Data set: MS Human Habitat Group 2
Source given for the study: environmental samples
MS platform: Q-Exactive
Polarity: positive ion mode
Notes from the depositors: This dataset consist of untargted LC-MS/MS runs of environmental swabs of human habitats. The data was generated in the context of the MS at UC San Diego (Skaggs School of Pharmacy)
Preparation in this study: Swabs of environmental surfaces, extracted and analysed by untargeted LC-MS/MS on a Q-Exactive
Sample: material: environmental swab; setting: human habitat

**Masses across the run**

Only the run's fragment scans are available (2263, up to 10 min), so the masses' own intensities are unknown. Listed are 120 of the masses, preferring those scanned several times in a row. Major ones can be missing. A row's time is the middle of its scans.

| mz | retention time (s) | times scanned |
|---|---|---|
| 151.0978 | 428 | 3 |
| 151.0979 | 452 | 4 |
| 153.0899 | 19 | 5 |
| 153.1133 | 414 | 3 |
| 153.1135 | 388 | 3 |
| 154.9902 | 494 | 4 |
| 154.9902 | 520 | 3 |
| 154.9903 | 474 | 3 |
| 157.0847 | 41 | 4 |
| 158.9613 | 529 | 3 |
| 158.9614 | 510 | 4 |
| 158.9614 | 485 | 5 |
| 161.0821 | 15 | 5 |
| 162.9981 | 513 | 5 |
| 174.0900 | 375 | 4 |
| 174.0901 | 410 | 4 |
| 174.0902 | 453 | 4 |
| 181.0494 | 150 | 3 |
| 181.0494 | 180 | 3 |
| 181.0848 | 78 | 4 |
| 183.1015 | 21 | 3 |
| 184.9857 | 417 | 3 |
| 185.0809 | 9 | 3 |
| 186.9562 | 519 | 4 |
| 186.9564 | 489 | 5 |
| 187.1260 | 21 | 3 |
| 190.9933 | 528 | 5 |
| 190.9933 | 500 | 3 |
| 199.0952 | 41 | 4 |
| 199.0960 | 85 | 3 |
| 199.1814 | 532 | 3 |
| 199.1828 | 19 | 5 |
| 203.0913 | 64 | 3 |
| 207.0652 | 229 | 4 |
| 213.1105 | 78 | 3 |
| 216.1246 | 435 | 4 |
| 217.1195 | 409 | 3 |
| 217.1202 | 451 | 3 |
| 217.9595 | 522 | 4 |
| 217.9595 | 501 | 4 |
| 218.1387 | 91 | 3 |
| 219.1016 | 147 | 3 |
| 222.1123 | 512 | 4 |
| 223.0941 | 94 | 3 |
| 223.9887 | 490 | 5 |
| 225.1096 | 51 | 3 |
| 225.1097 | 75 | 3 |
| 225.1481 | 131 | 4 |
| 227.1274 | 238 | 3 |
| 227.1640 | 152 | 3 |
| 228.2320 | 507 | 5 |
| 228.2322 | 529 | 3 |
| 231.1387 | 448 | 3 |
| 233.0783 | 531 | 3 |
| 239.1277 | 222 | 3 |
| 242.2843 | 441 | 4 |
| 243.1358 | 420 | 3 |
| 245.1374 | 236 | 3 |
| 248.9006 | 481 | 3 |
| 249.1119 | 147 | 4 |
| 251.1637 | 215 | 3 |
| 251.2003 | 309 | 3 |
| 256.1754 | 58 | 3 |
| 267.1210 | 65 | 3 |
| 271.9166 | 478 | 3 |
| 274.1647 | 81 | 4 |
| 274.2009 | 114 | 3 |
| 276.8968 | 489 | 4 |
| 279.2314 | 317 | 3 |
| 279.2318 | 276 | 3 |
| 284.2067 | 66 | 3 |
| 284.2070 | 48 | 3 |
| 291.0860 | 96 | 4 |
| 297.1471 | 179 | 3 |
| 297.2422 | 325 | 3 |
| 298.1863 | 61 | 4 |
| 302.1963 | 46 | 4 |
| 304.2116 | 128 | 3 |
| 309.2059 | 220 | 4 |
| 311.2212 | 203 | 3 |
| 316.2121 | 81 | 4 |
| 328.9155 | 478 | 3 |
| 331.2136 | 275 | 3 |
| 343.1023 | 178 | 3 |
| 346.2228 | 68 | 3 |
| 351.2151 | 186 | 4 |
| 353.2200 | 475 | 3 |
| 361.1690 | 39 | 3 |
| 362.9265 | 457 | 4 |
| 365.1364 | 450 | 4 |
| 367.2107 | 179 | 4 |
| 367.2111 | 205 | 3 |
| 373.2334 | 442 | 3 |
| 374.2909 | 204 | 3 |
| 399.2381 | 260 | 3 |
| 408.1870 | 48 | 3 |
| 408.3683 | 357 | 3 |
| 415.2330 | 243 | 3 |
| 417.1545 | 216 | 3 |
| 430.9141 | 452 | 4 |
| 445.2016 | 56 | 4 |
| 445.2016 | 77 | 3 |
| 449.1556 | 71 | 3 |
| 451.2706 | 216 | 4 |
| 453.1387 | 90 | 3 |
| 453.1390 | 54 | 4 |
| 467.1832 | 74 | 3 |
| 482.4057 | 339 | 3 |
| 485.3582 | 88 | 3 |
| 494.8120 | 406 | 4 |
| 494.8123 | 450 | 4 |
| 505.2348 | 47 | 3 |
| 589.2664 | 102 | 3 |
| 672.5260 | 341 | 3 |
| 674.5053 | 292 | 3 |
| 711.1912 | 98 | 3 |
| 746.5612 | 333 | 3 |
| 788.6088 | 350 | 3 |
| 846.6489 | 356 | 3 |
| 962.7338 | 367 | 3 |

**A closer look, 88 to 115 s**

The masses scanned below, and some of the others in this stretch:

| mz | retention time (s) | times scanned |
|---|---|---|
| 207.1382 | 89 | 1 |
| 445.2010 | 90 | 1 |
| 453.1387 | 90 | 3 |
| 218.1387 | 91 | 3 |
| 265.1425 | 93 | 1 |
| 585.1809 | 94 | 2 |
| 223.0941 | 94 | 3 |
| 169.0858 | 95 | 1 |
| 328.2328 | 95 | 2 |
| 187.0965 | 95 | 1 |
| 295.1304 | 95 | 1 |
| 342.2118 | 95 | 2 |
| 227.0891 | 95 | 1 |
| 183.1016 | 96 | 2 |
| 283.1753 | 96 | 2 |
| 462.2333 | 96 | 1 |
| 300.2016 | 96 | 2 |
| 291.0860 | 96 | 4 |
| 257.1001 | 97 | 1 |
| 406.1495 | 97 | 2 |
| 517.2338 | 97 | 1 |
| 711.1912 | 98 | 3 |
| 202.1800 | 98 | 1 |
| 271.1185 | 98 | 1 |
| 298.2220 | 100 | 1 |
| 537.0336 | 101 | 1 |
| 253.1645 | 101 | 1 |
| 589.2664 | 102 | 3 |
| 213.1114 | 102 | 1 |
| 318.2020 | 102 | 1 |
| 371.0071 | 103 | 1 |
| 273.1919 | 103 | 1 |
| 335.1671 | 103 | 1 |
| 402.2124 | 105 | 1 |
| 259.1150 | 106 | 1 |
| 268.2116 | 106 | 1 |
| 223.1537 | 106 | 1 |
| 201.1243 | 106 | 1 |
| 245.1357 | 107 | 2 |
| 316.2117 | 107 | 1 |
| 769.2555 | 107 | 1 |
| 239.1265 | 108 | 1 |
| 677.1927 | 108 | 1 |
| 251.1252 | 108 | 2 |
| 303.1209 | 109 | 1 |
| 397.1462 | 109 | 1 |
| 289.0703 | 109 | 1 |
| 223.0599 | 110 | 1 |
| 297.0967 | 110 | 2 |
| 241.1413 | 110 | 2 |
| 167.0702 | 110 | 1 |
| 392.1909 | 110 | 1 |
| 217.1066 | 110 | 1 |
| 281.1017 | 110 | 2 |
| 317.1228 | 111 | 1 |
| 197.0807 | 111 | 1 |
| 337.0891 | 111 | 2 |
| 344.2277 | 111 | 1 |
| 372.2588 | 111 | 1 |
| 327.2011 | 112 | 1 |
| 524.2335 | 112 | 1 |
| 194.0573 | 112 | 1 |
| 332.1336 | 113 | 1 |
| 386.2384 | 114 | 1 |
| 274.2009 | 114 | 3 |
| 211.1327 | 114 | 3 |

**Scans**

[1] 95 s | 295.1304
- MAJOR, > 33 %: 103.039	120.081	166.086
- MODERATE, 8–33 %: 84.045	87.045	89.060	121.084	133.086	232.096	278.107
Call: Fragments with one fitting formula: 133.086 C6H13O3+, 120.081 C8H10N+, 103.039 C4H7O3+, 89.060 C4H9O2+, 87.045 C4H7O2+, 84.045 C4H6NO+. Commonly read as 120.081 (phenylalanine immonium), 89.060 (polyethylene glycol unit), 84.045 (glutamate or glutamine fragment), though other structures fit. Formula: undetermined. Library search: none.

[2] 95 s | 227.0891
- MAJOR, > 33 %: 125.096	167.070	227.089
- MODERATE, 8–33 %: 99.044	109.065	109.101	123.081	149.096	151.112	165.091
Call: Fragments with one fitting formula: 125.096 C8H13O+, 99.044 C5H7O2+. Formula: undetermined. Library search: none.

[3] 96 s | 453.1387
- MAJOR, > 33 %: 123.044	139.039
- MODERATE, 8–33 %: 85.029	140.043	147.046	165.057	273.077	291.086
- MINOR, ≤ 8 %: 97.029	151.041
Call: [M+H]+ of C21H24O11; a weak lead is Catechin 7-O-glucopyranoside, OCC1OC(Oc2cc(O)c3c(c2)OC(c2ccc(O)c(O)c2)C(O)C3)C(O)C(O)C1O or something close to it. Confidence 0.50. Class: Flavonoids.
Fragment ions: 85.029: C4H5O2+; 97.029: C5H5O2+; 123.044: C7H7O2+; 139.039: C7H7O3+; 273.077: C15H13O5+; 291.086: C15H15O6+

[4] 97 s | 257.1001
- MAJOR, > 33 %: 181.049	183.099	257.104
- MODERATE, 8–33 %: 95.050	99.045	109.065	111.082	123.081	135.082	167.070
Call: Precursor loses C2H2O3 to 183.099. Fragments with one fitting formula: 99.045 C5H7O2+, 95.050 C6H7O+. Formula: undetermined. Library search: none.

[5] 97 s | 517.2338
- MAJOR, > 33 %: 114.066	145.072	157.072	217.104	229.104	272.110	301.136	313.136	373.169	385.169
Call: Fragments with one fitting formula: 114.066 C4H8N3O+. Formula: undetermined. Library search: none.

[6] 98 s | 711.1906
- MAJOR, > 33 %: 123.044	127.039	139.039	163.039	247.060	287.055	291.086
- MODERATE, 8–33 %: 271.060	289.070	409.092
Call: Likely formula C35H34O16 ([M+H]+, ion C35H35O16+). Confidence 0.98. Class: Flavonoids.
Candidates for C35H34O16 [M+H]+, with the chance of each: Oc1cc(O)c2c(c1)OC(c1ccc(O)c(O)c1)C(OC1OCC(O)C(O)C1O)C2c1c(O)cc(O)c2c1OC(c1ccc(O)c(O)c1)C(O)C2 (in silico), p=0.16; Oc1cc(O)c2c(c1)OC(c1ccc(O)c(O)c1)C(O)C2c1c(OC2OCC(O)C(O)C2O)cc(O)c2c1OC(c1ccc(O)c(O)c1)C(O)C2, p=0.06; something else, p=0.78
Fragment ions: 123.044: C7H7O2+; 127.039: C6H7O3+; 139.039: C7H7O3+; 163.039: C9H7O3+; 247.060: C13H11O5+; 287.055: C15H11O6+; 409.092: C22H17O8+

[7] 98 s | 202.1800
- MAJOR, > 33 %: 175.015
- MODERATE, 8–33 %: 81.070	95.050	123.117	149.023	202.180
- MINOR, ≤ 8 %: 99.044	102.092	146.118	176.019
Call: Ion formula probably C11H24NO2+. Some main peaks are unassigned, so the spectrum may be mixed.

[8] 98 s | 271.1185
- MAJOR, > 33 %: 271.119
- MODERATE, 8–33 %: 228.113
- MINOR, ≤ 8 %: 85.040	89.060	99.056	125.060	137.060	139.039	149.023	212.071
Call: Precursor loses HNCO to 228.113, C6H10O4 to 125.060. Fragments with one fitting formula: 139.039 C7H7O3+, 125.060 C7H9O2+, 99.056 C4H7N2O+, 89.060 C4H9O2+, 85.040 C3H5N2O+. Commonly read as 89.060 (polyethylene glycol unit), though other structures fit. Formula: undetermined. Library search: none.

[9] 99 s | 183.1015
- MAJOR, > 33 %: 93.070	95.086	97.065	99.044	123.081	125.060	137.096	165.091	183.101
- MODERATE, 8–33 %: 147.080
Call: The ion is C10H15O3+. Confidence 1.00.
Fragment ions: 93.070: C7H9+ (loss of C3H6O3); 95.086: C7H11+ (loss of C3H4O3); 97.065: C6H9O+ (loss of C4H6O2); 99.044: C5H7O2+ (loss of C5H8O); 123.081: C8H11O+ (loss of C2H4O2); 125.060: C7H9O2+ (loss of C3H6O); 137.096: C9H13O+ (loss of CH2O2); 147.080: C10H11O+ (loss of 2 H2O); 165.091: C10H13O2+ (loss of H2O); 183.101: C10H15O3+ (precursor)

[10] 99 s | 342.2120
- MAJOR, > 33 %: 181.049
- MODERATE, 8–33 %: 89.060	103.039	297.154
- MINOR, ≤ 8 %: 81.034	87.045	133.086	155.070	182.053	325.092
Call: Ion formula probably C14H32NO8+. Confidence 0.67.
Fragment ions: 81.034: C5H5O+; 87.045: C4H7O2+; 89.060: C4H9O2+; 103.039: C4H7O3+; 133.086: C6H13O3+; 155.070: C8H11O3+; 181.049: C9H9O4+; 297.154: C12H25O8+ (loss of C2H7N)

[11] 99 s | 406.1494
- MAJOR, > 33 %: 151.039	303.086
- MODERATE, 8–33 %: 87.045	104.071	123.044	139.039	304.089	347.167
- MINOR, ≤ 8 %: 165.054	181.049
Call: Likely formula C20H23NO8 ([M+H]+, ion C20H24NO8+). Confidence 0.95.
Candidates for C20H23NO8 [M+H]+, with the chance of each: O=C(O)CCCNCc1c(O)cc(O)c2c1OC(c1ccc(O)c(O)c1)C(O)C2 (in silico), p=0.20; something else, p=0.80
Fragment ions: 87.045: C4H7O2+; 104.071: C4H10NO2+; 123.044: C7H7O2+; 139.039: C7H7O3+; 151.039: C8H7O3+; 165.054: C9H9O3+; 181.049: C9H9O4+; 303.086: C16H15O6+

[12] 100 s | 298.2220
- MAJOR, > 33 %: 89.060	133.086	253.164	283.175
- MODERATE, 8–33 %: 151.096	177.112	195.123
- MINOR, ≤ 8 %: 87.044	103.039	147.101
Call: Likely formula C13H28O6 ([M+NH4]+, ion C13H32NO6+). Confidence 0.74.
Fragment ions: 87.044: C4H7O2+; 89.060: C4H9O2+; 103.039: C4H7O3+; 133.086: C6H13O3+; 147.101: C7H15O3+; 151.096: C6H15O4+; 195.123: C8H19O5+; 253.164: C11H25O6+ (loss of C2H7N)

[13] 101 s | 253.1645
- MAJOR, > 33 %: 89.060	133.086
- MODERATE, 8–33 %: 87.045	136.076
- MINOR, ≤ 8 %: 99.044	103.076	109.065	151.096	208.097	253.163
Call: Likely formula C11H24O6 ([M+H]+, ion C11H25O6+). This scan alone may not settle the call. Confidence 0.77.
Fragment ions: 87.045: C4H7O2+; 89.060: C4H9O2+; 99.044: C5H7O2+; 103.076: C5H11O2+; 109.065: C7H9O+; 133.086: C6H13O3+; 151.096: C6H15O4+; 253.163: C11H25O6+ (precursor)

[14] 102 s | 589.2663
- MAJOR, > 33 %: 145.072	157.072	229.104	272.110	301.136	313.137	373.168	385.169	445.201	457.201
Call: Formula: undetermined. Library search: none.

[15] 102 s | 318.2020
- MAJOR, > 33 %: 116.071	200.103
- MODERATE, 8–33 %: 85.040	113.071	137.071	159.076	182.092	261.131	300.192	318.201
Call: Ion formula probably C14H28N3O5+. Confidence 0.61.
Fragment ions: 85.040: C3H5N2O+; 113.071: C5H9N2O+; 116.071: C5H10NO2+; 137.071: C7H9N2O+; 159.076: C6H11N2O3+; 200.103: C8H14N3O3+; 300.192: C14H26N3O4+ (loss of H2O); 318.201: C14H28N3O5+ (precursor)

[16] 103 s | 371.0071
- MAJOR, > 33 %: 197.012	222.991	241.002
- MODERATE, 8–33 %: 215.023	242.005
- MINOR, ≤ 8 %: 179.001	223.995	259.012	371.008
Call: Reads as metal adduct ion. Confidence 0.71.

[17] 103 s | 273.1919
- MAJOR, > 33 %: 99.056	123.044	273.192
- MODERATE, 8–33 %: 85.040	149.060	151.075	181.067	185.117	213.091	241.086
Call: Fragments with one fitting formula: 99.056 C4H7N2O+, 85.040 C3H5N2O+. Formula: undetermined. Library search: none.

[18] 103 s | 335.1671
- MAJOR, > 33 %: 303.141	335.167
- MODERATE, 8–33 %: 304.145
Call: Precursor loses CH4O to 303.141. Tentative formulas, best first: C19H27O3S+, score 0.23; C13H28NaO8+, score 0.17. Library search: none.

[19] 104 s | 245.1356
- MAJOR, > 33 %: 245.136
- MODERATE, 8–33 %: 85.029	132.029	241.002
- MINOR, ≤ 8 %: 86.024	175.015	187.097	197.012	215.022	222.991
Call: Ion formula probably C10H22NaO5+. This ion alone may not settle the call.

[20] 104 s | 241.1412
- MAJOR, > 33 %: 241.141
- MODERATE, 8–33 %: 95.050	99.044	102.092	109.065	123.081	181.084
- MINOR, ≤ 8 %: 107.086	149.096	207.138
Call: Fragments with one fitting formula: 102.092 C5H12NO+. Formula: undetermined. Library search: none. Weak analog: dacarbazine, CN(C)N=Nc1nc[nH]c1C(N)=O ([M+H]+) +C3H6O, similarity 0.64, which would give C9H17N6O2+.

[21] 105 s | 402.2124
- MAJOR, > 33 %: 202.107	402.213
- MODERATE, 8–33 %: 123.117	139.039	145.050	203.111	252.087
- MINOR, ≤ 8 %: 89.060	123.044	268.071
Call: Likely formula C19H31NO8 ([M+H]+, ion C19H32NO8+). Confidence 0.91.
Candidates for C19H31NO8 [M+H]+, with the chance of each: CC1(C)CC(OC(=O)CCC(=O)O)CC(C)(C)N1CCOC(=O)CCC(=O)O (in silico), p=0.21; something else, p=0.79
Fragment ions: 89.060: C4H9O2+; 123.044: C7H7O2+; 123.117: C9H15+; 139.039: C7H7O3+; 145.050: C6H9O4+; 202.107: C9H16NO4+; 402.213: C19H32NO8+ (precursor)

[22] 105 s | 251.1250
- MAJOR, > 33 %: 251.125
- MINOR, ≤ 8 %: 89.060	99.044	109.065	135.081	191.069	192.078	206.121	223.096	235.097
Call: Ion formula probably C12H20NaO4+. This scan alone may not settle the call.

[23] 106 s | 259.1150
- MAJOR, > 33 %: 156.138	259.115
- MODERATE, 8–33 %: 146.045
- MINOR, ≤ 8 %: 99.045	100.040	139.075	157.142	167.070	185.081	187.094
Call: Formula: undetermined. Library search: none.

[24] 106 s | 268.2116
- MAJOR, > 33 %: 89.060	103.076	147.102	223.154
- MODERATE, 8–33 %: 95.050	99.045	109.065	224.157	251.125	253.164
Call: Likely formula C12H26O5 ([M+NH4]+, ion C12H30NO5+). Confidence 0.80.
Fragment ions: 89.060: C4H9O2+; 95.050: C6H7O+; 99.045: C5H7O2+; 103.076: C5H11O2+; 109.065: C7H9O+; 147.102: C7H15O3+; 223.154: C10H23O5+ (loss of C2H7N)

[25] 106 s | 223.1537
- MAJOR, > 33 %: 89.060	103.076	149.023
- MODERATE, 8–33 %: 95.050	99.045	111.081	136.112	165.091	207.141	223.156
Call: Likely formula C10H22O5 ([M+H]+, ion C10H23O5+). Confidence 0.89.
Fragment ions: 89.060: C4H9O2+; 95.050: C6H7O+; 99.045: C5H7O2+; 103.076: C5H11O2+; 111.081: C7H11O+; 223.156: C10H23O5+ (precursor)

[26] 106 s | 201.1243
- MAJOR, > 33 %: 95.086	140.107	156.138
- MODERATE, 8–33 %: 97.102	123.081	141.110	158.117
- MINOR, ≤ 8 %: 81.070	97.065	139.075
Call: Fragments with one fitting formula: 158.117 C8H16NO2+, 140.107 C8H14NO+, 123.081 C8H11O+, 97.102 C7H13+, 97.065 C6H9O+, 95.086 C7H11+, 81.070 C6H9+. Formula: undetermined. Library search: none.

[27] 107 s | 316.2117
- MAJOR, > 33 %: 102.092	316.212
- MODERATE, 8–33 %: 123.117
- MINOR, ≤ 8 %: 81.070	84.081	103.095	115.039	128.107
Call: Likely formula C16H29NO5 ([M+H]+, ion C16H30NO5+). Confidence 0.92.
Candidates for C16H29NO5 [M+H]+, with the chance of each: COC(=O)CCC(=O)OCCN1C(C)(C)CC(O)CC1(C)C, p=0.11; CC1(C)CC(OC(=O)CCCC(=O)O)CC(C)(C)N1CCO (in silico), p=0.03; COC(=O)CCC(=O)OC1CC(C)(C)N(CCO)C(C)(C)C1 (in silico), p=0.03; something else, p=0.83
Fragment ions: 81.070: C6H9+; 102.092: C5H12NO+; 115.039: C5H7O3+; 123.117: C9H15+; 316.212: C16H30NO5+ (precursor)

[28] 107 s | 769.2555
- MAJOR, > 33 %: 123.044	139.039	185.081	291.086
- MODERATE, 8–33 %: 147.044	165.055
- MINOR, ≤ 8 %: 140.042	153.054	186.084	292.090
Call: Ion formula probably C35H45O19+. Confidence 0.67.
Fragment ions: 123.044: C7H7O2+; 139.039: C7H7O3+; 147.044: C9H7O2+; 153.054: C8H9O3+; 165.055: C9H9O3+; 185.081: C9H13O4+; 291.086: C15H15O6+

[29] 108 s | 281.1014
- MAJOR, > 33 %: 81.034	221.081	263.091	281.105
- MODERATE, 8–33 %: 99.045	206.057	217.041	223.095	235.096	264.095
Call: Ion formula probably C14H17O6+. Confidence 0.88.
Fragment ions: 81.034: C5H5O+; 99.045: C5H7O2+; 206.057: C11H10O4+•; 221.081: C12H13O4+ (loss of C2H4O2); 235.096: C13H15O4+ (loss of CH2O2); 263.091: C14H15O5+ (loss of H2O); 281.105: C14H17O6+ (precursor)

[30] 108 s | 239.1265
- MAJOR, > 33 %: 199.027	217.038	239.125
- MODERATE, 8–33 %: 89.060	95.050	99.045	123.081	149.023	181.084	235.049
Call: Fragments with one fitting formula: 123.081 C8H11O+, 99.045 C5H7O2+, 95.050 C6H7O+, 89.060 C4H9O2+. Formula: undetermined. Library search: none.

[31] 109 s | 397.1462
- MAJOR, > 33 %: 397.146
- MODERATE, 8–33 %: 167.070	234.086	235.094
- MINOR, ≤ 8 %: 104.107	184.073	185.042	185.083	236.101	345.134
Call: Likely formula C17H26O9 ([M+Na]+, ion C17H26NaO9+). Confidence 0.78.
Candidates for C17H26O9 [M+Na]+, with the chance of each: Dihydrosyringin, COc1cc(CCCO)cc(OC)c1OC1OC(CO)C(O)C(O)C1O, p=0.25; something else, p=0.75
Fragment ions: 167.070: C9H11O3+; 185.042: C6H10NaO5+; 234.086: C11H15NaO4+•; 235.094: C11H16NaO4+; 397.146: C17H26NaO9+ (precursor)

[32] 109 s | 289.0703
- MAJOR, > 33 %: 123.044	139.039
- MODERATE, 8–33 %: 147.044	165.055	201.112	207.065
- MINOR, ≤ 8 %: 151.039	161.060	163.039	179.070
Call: Likely formula C15H12O6 ([M+H]+, ion C15H13O6+). Confidence 0.80. Class: Flavonoids.
Candidates, with the chance of each: O=C1C=CC(C2Oc3cc(O)cc(O)c3CC2O)=CC1=O as [M+H]+, p=0.18; Epigallocatechin, Oc1cc(O)c2c(c1)OC(c1cc(O)c(O)c(O)c1)C(O)C2 as [M+H-H2O]+, p=0.05; Oc1ccc2c(c1)OC1c3c(O)cc(O)cc3OC2C1O as [M+H]+, p=0.03; something else, p=0.74
Fragment ions: 123.044: C7H7O2+; 139.039: C7H7O3+; 147.044: C9H7O2+; 161.060: C10H9O2+; 163.039: C9H7O3+; 165.055: C9H9O3+; 207.065: C11H11O4+ (loss of C4H2O2)

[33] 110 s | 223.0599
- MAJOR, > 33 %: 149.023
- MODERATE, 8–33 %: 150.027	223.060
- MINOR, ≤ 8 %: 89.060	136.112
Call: Likely formula C11H10O5 ([M+H]+, ion C11H11O5+). Confidence 0.77.
Candidates for C11H10O5 [M+H]+, with the chance of each: 2-(oxiran-2-ylmethoxycarbonyl)benzoic acid, O=C(O)c1ccccc1C(=O)OCC1CO1, p=0.09; 4-hydroxy-4,5-dihydro-3H-2,6-benzodioxonine-1,7-dione, O=C1OCC(O)COC(=O)c2ccccc21, p=0.06; something else, p=0.85
Fragment ions: 149.023: C8H5O3+ (loss of C3H6O2); 223.060: C11H11O5+ (precursor)

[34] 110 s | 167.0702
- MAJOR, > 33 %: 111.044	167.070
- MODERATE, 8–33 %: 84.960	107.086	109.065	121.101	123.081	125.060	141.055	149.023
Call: The ion is C9H11O3+. Confidence 1.00.
Fragment ions: 109.065: C7H9O+ (loss of C2H2O2); 111.044: C6H7O2+ (loss of C3H4O); 123.081: C8H11O+ (loss of CO2); 125.060: C7H9O2+ (loss of C2H2O); 141.055: C7H9O3+ (loss of C2H2); 167.070: C9H11O3+ (precursor)

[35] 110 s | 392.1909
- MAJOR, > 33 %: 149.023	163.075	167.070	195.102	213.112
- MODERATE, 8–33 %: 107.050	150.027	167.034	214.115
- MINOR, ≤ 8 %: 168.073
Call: Elutes with scan 31, and the two masses fit one molecule, C17H26O9, as [M+Na]+ there and [M+NH4]+ here. [M+NH4]+ of C17H26O9; a weak lead is Dihydrosyringin, COc1cc(CCCO)cc(OC)c1OC1OC(CO)C(O)C(O)C1O or something close to it. Confidence 0.62.
Fragment ions: 107.050: C7H7O+; 149.023: C8H5O3+; 163.075: C10H11O2+; 167.034: C8H7O4+; 167.070: C9H11O3+; 195.102: C11H15O3+; 213.112: C11H17O4+

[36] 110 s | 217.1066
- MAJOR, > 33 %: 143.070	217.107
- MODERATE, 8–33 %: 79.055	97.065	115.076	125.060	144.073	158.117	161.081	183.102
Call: Ion formula probably C10H17O5+. Confidence 0.82.
Fragment ions: 79.055: C6H7+; 97.065: C6H9O+; 115.076: C6H11O2+; 125.060: C7H9O2+ (loss of C3H8O3); 143.070: C7H11O3+ (loss of C3H6O2); 161.081: C7H13O4+ (loss of C3H4O); 217.107: C10H17O5+ (precursor)

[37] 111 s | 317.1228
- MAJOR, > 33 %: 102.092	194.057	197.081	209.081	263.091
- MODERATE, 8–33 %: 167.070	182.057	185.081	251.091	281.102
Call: Likely formula C14H20O8 ([M+H]+, ion C14H21O8+). Confidence 0.93.
Fragment ions: 167.070: C9H11O3+; 182.057: C9H10O4+•; 185.081: C9H13O4+; 194.057: C10H10O4+•; 197.081: C10H13O4+; 209.081: C11H13O4+; 251.091: C13H15O5+; 263.091: C14H15O5+ (loss of 3 H2O); 281.102: C14H17O6+ (loss of 2 H2O)

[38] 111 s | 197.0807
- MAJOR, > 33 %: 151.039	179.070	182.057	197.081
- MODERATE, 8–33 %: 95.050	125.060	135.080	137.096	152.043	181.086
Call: The ion is C10H13O4+. Confidence 1.00.
Fragment ions: 95.050: C6H7O+; 125.060: C7H9O2+ (loss of C3H4O2); 135.080: C9H11O+ (loss of CH2O3); 151.039: C8H7O3+ (loss of C2H6O); 179.070: C10H11O3+ (loss of H2O); 182.057: C9H10O4+•; 197.081: C10H13O4+ (precursor)

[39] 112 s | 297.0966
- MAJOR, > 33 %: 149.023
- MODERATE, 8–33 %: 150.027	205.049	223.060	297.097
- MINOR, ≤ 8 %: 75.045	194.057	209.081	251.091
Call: The ion is C14H17O7+. Confidence 0.99.
Fragment ions: 149.023: C8H5O3+; 205.049: C11H9O4+ (loss of C3H8O3); 223.060: C11H11O5+ (loss of C3H6O2); 297.097: C14H17O7+ (precursor)

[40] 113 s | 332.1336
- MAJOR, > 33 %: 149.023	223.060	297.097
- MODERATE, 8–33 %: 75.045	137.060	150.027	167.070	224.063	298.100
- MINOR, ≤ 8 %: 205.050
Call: [M+NH4]+ of C14H18O8; a weak lead is bis(2,3-dihydroxypropyl) benzene-1,2-dicarboxylate, O=C(OCC(O)CO)c1ccccc1C(=O)OCC(O)CO or something close to it. Confidence 0.50.
Candidates for C14H18O8 [M+NH4]+, with the chance of each: bis(2,3-dihydroxypropyl) benzene-1,2-dicarboxylate, O=C(OCC(O)CO)c1ccccc1C(=O)OCC(O)CO, p=0.35; bis(2,3-dihydroxypropyl) benzene-1,4-dicarboxylate, O=C(OCC(O)CO)c1ccc(C(=O)OCC(O)CO)cc1, p=0.05; something else, p=0.60
Fragment ions: 75.045: C3H7O2+; 137.060: C8H9O2+; 149.023: C8H5O3+; 167.070: C9H11O3+; 205.050: C11H9O4+; 223.060: C11H11O5+; 297.097: C14H17O7+ (loss of H2O + NH3)

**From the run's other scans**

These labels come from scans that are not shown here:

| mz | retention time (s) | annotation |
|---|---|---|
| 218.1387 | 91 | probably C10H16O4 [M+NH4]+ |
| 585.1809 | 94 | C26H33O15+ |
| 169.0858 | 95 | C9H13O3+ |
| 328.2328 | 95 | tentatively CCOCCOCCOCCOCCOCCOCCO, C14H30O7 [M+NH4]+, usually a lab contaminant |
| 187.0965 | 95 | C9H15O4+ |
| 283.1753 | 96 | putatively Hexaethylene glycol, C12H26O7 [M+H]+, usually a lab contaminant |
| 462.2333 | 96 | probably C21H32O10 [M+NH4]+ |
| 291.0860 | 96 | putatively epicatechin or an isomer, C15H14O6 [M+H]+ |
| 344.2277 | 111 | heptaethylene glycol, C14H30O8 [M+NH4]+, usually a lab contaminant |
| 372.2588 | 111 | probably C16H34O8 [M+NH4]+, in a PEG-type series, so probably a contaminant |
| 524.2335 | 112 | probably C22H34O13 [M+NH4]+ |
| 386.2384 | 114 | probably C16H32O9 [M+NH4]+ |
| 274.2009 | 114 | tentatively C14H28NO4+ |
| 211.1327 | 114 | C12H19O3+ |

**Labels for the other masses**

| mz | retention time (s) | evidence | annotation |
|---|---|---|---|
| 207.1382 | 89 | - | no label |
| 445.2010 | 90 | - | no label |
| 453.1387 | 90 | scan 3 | tentatively Catechin 7-O-glucopyranoside or an isomer, C21H24O11 [M+H]+ |
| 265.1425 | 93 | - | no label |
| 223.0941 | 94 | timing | probably [M+Na]+ of the molecule that gives 218.1387 (C10H16O4) |
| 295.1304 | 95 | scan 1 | no label |
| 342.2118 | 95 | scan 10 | tentatively C14H32NO8+ |
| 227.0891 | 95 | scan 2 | no label |
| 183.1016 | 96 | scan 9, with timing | probably [M+H-H2O]+ of the molecule that gives 218.1387 (C10H16O4) |
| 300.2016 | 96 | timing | probably [M+NH4]+ of the molecule that gives 283.1753 (putatively Hexaethylene glycol), usually a lab contaminant |
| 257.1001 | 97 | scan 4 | no label |
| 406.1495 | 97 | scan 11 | probably C20H23NO8 [M+H]+ |
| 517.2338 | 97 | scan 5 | no label |
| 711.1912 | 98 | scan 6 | probably C35H34O16 [M+H]+ |
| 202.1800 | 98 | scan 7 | tentatively C11H24NO2+ (the spectrum may be mixed) |
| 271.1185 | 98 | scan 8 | no label |
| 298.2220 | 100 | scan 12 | probably C13H28O6 [M+NH4]+ |
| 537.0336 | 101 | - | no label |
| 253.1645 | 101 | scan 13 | probably C11H24O6 [M+H]+ |
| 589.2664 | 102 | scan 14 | no label |
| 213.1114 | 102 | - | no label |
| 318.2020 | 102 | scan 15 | tentatively C14H28N3O5+ |
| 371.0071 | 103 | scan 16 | probably a metal adduct ion |
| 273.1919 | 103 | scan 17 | no label |
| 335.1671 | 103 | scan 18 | no label |
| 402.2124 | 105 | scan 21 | probably C19H31NO8 [M+H]+ |
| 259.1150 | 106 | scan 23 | no label |
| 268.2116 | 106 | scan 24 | probably C12H26O5 [M+NH4]+ |
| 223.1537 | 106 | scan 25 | probably C10H22O5 [M+H]+ |
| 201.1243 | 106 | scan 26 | no label |
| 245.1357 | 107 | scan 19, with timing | probably [M+Na]+ of the molecule that gives 223.1537 (C10H22O5) |
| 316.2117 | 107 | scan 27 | probably C16H29NO5 [M+H]+ |
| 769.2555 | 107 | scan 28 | tentatively C35H45O19+ |
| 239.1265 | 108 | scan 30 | no label |
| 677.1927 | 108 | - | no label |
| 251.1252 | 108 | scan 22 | tentatively C12H20NaO4+ |
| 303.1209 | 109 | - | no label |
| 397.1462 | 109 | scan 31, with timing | probably [M+Na]+ of the molecule that gives 392.1909 (tentatively Dihydrosyringin or an isomer) |
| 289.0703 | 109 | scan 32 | probably C15H12O6 [M+H]+ |
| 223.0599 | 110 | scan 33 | probably C11H10O5 [M+H]+ |
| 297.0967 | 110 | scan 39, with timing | probably [M+H-H2O]+ of the molecule that gives 332.1336 (C14H18O8), usually a lab contaminant |
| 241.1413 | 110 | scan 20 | no label |
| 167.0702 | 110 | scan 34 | C9H11O3+ |
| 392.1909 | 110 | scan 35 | tentatively Dihydrosyringin or an isomer, C17H26O9 [M+NH4]+ |
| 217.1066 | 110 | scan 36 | tentatively C10H17O5+ |
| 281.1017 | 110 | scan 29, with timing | probably [M+H-2H2O]+ of the molecule that gives 317.1228 (C14H20O8) |
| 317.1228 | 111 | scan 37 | probably C14H20O8 [M+H]+ |
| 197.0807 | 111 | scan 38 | C10H13O4+ |
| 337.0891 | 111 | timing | probably [M+Na]+ of the molecule that gives 332.1336 (C14H18O8), usually a lab contaminant |
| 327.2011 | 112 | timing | probably [M+H]+ of the molecule that gives 344.2277 (heptaethylene glycol), usually a lab contaminant |
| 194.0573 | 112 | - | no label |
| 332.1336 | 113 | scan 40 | tentatively bis(2,3-dihydroxypropyl) benzene-1,2-dicarboxylate or an isomer, C14H18O8 [M+NH4]+, usually a lab contaminant |

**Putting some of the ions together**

- At 91 s, 3 masses probably come from one molecule, C10H16O4: 218.1387 [M+NH4]+, 223.0941 [M+Na]+ and 183.1016 [M+H-H2O]+.
- At 96 s, 2 masses probably come from one molecule, putatively Hexaethylene glycol (C12H26O7), usually a lab contaminant: 283.1753 [M+H]+ and 300.2016 [M+NH4]+.
- At 106 s, 2 masses probably come from one molecule, C10H22O5: 223.1537 [M+H]+ and 245.1357 [M+Na]+.
- At 110 s, 2 masses probably come from one molecule, tentatively Dihydrosyringin or an isomer (C17H26O9): 392.1909 [M+NH4]+ and 397.1462 [M+Na]+.
- At 111 s, 2 masses probably come from one molecule, C14H20O8: 317.1228 [M+H]+ and 281.1017 [M+H-2H2O]+.
- At 111 s, 2 masses probably come from one molecule, heptaethylene glycol (C14H30O8), usually a lab contaminant: 344.2277 [M+NH4]+ and 327.2011 [M+H]+.
- At 113 s, 3 masses probably come from one molecule, tentatively bis(2,3-dihydroxypropyl) benzene-1,2-dicarboxylate or an isomer (C14H18O8), usually a lab contaminant: 332.1336 [M+NH4]+, 337.0891 [M+Na]+ and 297.0967 [M+H-H2O]+.